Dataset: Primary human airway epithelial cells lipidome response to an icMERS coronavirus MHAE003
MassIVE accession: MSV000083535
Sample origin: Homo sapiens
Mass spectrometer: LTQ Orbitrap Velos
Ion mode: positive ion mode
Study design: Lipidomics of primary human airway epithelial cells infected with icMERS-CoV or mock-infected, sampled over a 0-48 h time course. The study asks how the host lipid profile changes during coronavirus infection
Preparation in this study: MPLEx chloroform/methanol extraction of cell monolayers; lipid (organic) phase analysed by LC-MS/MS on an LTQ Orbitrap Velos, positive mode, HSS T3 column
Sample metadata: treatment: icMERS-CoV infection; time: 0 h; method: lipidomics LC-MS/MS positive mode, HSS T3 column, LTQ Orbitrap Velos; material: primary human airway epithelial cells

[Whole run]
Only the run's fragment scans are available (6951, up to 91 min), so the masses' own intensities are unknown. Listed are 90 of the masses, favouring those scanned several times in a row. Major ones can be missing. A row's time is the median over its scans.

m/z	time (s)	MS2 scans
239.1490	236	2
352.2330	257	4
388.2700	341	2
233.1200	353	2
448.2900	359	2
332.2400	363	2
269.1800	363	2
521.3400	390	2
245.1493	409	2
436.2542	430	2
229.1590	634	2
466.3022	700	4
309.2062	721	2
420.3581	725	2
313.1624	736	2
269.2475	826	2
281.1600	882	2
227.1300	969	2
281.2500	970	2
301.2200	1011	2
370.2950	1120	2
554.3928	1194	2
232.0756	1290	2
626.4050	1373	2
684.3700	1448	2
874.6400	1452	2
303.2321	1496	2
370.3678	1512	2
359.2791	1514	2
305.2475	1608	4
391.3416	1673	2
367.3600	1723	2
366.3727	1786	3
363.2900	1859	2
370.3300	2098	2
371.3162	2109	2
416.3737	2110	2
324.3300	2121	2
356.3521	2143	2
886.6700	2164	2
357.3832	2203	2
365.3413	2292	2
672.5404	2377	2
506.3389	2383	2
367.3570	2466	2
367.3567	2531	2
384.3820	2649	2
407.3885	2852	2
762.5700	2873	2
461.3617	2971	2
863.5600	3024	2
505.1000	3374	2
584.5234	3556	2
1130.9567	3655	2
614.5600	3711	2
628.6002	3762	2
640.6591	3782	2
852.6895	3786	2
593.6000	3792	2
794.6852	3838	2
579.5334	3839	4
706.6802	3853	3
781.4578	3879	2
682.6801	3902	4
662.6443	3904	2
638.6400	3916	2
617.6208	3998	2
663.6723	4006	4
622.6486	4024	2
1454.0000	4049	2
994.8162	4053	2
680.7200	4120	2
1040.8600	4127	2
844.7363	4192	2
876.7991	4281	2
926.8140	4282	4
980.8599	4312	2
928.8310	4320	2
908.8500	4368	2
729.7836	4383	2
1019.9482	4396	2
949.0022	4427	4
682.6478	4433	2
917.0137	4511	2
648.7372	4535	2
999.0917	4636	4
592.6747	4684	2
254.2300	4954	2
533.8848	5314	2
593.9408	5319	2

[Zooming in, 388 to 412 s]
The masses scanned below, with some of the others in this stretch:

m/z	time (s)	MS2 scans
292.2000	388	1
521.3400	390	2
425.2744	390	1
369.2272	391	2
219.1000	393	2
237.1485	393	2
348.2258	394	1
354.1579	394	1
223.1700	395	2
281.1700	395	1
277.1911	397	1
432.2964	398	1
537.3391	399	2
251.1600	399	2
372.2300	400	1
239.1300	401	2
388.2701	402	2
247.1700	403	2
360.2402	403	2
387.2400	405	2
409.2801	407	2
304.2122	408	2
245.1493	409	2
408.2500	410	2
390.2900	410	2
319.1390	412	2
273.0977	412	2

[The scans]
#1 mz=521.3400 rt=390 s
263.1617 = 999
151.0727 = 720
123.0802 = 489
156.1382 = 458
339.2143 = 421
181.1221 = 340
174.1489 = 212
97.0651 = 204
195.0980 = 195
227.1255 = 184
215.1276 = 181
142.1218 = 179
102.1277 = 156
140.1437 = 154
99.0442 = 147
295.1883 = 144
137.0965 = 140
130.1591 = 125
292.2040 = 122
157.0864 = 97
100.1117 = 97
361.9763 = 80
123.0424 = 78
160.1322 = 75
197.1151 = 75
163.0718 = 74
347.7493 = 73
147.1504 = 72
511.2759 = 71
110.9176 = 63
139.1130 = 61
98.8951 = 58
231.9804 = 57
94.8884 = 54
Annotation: Small ions: 157.0864 C8H13O3+, 140.1437 C9H18N+, 137.0965 C9H13O+, 130.1591 C8H20N+, 102.1277 C6H16N+, 100.1117 C6H14N+, 97.0651 C6H9O+.

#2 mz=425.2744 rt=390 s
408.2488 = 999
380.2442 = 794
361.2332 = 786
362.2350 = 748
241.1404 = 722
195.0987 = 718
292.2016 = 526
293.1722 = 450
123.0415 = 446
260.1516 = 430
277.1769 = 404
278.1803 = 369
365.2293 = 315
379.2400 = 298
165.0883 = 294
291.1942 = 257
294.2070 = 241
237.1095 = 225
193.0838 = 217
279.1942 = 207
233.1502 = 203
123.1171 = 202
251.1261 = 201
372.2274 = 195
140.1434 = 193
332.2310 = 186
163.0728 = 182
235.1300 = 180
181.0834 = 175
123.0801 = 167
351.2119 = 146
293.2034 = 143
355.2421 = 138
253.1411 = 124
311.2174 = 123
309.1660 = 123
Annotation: Losses from the precursor: NH3 to 408.2488. Small ions: 140.1434 C9H18N+, 123.1171 C9H15+.

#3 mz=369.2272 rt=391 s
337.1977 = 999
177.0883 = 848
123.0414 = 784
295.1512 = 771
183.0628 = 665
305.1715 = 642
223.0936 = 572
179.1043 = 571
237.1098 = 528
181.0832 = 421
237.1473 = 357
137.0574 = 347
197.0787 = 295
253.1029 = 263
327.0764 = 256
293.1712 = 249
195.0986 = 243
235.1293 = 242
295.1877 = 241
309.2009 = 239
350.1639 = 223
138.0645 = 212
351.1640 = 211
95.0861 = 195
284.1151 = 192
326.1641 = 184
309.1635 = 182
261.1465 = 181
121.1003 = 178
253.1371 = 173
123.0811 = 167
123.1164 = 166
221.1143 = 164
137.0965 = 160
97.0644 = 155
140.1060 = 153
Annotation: Small ions: 137.0965 C9H13O+, 123.1164 C9H15+, 123.0811 C8H11O+, 95.0861 C7H11+.

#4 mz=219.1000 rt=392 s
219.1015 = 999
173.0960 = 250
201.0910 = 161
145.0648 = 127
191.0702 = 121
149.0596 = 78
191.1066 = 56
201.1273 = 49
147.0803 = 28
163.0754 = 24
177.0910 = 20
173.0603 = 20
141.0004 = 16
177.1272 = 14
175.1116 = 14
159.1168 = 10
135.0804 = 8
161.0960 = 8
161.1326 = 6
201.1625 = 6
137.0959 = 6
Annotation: The ion is C13H15O3+.
Peaks: m/z 219.1015 C13H15O3+ precursor | m/z 201.0910 C13H13O2+ (H2O lost) | m/z 191.1066 C12H15O2+ (CO lost) | m/z 191.0702 C11H11O3+ (C2H4 lost) | m/z 177.0910 C11H13O2+ (C2H2O lost) | m/z 175.1116 C12H15O+ (CO2 lost) | m/z 173.0960 C12H13O+ (CH2O2 lost) | m/z 173.0603 C11H9O2+ (C2H6O lost) | m/z 163.0754 C10H11O2+ (C3H4O lost) | m/z 149.0596 C9H9O2+ (C4H6O lost) | m/z 147.0803 C10H11O+ (C3H4O2 lost) | m/z 145.0648 C10H9O+ (C3H6O2 lost)

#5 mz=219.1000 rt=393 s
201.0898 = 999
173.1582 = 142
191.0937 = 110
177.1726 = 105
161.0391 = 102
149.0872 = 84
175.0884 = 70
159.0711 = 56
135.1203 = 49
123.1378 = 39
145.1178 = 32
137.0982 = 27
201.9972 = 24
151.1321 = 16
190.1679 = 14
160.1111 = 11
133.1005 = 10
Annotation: The ion is C13H15O3+. A better scan would help confirm this.
Peaks: m/z 201.0898 C13H13O2+ (H2O lost)

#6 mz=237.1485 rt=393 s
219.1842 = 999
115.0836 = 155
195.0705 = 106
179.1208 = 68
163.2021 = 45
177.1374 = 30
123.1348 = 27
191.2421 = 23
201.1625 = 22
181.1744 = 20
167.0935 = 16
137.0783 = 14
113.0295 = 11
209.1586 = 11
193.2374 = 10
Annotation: The ion is C14H21O3+. A better scan would help confirm this. Some main peaks are unassigned, so the spectrum may be mixed.

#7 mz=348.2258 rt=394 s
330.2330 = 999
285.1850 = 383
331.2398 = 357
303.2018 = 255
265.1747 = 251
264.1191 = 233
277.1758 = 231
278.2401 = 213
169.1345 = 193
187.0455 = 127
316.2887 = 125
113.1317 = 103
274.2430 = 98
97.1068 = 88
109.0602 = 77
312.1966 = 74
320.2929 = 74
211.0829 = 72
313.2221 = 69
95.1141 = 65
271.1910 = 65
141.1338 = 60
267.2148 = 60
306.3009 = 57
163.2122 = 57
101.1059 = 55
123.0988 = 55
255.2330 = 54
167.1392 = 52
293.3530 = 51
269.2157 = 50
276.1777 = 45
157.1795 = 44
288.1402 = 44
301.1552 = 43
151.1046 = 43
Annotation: Small ions: 169.1345 C9H17N2O+, 113.1317 C8H17+.

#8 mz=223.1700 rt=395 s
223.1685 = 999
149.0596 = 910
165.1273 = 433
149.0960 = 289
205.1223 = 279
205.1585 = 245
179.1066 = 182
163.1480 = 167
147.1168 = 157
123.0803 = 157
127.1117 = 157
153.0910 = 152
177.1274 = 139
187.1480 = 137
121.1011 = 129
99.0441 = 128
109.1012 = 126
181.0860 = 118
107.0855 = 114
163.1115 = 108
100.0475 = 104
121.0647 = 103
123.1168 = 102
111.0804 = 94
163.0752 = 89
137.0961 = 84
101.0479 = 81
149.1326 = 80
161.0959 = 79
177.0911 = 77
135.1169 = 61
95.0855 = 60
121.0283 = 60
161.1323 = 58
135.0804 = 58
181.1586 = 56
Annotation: C14H23O2+; most likely C14H22O2 as [M+H]+. No structure assigned.
Peaks: m/z 223.1685 C14H23O2+ precursor | m/z 205.1585 C14H21O+ (H2O lost) | m/z 187.1480 C14H19+ (2 H2O lost) | m/z 181.1586 C12H21O+ (C2H2O lost) | m/z 179.1066 C11H15O2+ (C3H8 lost) | m/z 177.1274 C12H17O+ (C2H6O lost) | m/z 165.1273 C11H17O+ (C3H6O lost) | m/z 163.1480 C12H19+ (C2H4O2 lost) | m/z 163.1115 C11H15O+ (C3H8O lost) | m/z 161.1323 C12H17+ (C2H6O2 lost) | m/z 161.0959 C11H13O+ | m/z 153.0910 C9H13O2+ (C5H10 lost) | m/z 149.1326 C11H17+ (C3H6O2 lost) | m/z 149.0960 C10H13O+ (C4H10O lost) | m/z 147.1168 C11H15+ (C3H8O2 lost) | m/z 137.0961 C9H13O+ (C5H10O lost) | m/z 135.1169 C10H15+ (C4H8O2 lost) | m/z 135.0804 C9H11O+ (C5H12O lost) | m/z 127.1117 C8H15O+ (C6H8O lost) | m/z 123.1168 C9H15+ | m/z 123.0803 C8H11O+ | m/z 121.1011 C9H13+ | m/z 121.0647 C8H9O+ | m/z 111.0804 C7H11O+ | m/z 109.1012 C8H13+ | m/z 107.0855 C8H11+ | m/z 99.0441 C5H7O2+ | m/z 95.0855 C7H11+

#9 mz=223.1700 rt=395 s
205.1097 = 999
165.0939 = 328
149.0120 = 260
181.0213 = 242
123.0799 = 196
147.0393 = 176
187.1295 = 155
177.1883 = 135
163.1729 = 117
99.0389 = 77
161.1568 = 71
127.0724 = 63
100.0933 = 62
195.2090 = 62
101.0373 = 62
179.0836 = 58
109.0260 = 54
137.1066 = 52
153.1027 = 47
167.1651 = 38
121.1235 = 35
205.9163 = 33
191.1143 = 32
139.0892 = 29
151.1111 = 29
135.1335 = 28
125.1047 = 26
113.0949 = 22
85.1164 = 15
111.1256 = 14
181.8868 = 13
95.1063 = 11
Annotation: The ion is C14H23O2+. A better scan would help confirm this. Some main peaks are unassigned, so the spectrum may be mixed.

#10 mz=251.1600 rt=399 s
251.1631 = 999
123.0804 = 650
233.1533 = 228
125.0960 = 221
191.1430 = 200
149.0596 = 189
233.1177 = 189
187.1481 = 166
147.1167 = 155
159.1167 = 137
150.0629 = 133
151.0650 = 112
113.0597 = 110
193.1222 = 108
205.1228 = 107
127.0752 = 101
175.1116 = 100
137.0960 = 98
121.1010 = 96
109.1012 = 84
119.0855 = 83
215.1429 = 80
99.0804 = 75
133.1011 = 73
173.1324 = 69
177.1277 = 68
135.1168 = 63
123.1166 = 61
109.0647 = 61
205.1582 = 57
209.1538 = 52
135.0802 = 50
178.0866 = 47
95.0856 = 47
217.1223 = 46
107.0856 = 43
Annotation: Small ions: 123.1166 C9H15+, 109.1012 C8H13+, 95.0856 C7H11+.

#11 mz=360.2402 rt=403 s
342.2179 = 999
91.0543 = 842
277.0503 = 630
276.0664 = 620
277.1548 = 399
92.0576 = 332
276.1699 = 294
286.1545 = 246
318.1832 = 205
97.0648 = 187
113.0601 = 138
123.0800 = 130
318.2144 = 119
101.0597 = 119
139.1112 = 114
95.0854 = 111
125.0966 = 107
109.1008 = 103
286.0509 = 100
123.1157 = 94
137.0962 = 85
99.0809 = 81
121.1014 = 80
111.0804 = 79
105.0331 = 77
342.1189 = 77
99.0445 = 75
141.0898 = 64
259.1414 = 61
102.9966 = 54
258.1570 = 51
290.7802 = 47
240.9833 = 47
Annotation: Small ions: 125.0966 C8H13O+, 121.1014 C9H13+, 113.0601 C6H9O2+, 109.1008 C8H13+, 99.0809 C6H11O+, 99.0445 C5H7O2+, 95.0854 C7H11+, 91.0543 C7H7+.

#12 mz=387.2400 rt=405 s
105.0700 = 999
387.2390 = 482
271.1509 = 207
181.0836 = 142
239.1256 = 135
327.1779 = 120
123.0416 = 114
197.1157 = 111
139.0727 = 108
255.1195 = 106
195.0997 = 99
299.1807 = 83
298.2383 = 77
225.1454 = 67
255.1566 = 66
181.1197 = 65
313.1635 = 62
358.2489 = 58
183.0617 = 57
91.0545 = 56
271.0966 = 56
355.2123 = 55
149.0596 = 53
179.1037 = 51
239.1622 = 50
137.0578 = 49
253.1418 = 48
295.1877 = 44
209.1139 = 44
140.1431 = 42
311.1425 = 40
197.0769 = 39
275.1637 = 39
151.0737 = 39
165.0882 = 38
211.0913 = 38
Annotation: Small ions: 105.0700 C8H9+, 91.0545 C7H7+.

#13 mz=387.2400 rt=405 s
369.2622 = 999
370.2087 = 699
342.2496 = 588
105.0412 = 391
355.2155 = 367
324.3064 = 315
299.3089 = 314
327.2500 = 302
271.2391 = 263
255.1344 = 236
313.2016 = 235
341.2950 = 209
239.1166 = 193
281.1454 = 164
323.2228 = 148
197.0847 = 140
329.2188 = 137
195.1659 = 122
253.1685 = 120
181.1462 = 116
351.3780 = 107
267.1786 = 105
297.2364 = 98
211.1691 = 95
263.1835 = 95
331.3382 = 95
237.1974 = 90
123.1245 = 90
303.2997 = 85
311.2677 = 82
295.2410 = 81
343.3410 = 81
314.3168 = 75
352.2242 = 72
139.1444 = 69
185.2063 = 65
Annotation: Losses from the precursor: CH4O to 355.2155, CH2O2 + H2O to 323.2228.

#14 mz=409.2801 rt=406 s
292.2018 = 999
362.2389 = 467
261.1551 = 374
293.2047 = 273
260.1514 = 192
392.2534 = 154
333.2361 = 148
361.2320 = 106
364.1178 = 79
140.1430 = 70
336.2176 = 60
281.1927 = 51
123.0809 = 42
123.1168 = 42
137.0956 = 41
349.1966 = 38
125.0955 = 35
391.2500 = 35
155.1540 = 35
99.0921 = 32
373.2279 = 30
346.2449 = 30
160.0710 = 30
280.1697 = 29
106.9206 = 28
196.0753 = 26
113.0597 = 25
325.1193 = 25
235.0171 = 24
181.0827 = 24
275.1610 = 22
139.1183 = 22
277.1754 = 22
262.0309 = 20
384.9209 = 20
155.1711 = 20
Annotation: Losses from the precursor: NH3 to 392.2534. Small ions: 140.1430 C9H18N+.

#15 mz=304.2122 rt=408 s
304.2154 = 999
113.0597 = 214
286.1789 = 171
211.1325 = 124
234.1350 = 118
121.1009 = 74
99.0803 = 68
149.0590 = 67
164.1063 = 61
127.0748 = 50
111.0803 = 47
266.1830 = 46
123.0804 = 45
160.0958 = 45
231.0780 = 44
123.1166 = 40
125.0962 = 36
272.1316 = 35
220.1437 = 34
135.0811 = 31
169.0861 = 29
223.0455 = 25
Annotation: Candidate ion formulas, none certain: C15H30NO5+, score 0.64. Assuming C15H30NO5+: fragments: 234.1350 C10H20NO5+, 211.1325 C12H19O3+, 164.1063 C10H14NO+, 160.0958 C7H14NO3+, 149.0590 C9H9O2+, 135.0811 C9H11O+, 127.0748 C7H11O2+, 125.0962 C8H13O+, 123.1166 C9H15+, 123.0804 C8H11O+, 121.1009 C9H13+, 113.0597 C6H9O2+, 111.0803 C7H11O+, 99.0803 C6H11O+.

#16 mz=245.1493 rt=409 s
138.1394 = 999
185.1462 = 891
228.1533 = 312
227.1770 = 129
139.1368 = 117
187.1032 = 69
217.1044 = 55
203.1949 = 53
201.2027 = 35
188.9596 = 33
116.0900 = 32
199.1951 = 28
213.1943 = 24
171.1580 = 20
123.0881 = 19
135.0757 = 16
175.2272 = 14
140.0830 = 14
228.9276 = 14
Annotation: Tentative composition C11H21N2O4+. A better scan would help confirm this. Some main peaks are unassigned, so the spectrum may be mixed.

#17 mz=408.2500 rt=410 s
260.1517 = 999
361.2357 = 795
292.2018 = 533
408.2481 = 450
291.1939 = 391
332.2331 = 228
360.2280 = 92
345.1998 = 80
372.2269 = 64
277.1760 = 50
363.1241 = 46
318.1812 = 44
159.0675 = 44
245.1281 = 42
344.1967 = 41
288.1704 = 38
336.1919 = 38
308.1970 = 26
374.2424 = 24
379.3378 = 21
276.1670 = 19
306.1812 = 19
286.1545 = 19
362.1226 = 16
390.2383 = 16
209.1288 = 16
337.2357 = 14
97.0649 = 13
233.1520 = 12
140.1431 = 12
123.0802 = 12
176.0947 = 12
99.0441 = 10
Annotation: Candidate ion formulas, none certain: C21H34N3O5+, score 0.22.

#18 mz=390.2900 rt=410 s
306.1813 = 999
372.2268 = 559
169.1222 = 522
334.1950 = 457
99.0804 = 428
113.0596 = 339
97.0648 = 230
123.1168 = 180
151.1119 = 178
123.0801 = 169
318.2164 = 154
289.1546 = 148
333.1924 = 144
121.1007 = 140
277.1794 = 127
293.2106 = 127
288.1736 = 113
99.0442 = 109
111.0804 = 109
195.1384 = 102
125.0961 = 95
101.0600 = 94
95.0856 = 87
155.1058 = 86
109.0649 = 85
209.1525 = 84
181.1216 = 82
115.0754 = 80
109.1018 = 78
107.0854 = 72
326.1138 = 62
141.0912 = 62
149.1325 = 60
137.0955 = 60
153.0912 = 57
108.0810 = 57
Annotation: Small ions: 149.1325 C11H17+, 123.1168 C9H15+, 121.1007 C9H13+, 109.1018 C8H13+, 108.0810 C7H10N+, 107.0854 C8H11+, 101.0600 C5H9O2+, 95.0856 C7H11+.

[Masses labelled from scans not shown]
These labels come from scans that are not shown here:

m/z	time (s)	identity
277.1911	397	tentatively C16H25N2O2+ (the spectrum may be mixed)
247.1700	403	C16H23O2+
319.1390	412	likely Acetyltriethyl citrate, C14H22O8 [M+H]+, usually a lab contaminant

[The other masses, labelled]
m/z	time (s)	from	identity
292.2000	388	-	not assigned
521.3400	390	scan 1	not assigned
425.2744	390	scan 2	not assigned
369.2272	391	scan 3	not assigned
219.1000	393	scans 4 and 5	C13H15O3+
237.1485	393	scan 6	probably C14H21O3+ (the spectrum may be mixed)
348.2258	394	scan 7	not assigned
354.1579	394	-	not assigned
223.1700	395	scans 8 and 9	probably C14H22O2 [M+H]+
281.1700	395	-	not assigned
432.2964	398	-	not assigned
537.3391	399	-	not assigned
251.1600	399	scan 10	not assigned
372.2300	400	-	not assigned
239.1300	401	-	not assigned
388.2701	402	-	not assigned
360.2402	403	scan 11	not assigned
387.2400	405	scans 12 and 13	not assigned
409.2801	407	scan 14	not assigned
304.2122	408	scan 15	not assigned
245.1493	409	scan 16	tentatively C11H21N2O4+ (the spectrum may be mixed)
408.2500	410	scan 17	not assigned
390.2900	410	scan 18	not assigned
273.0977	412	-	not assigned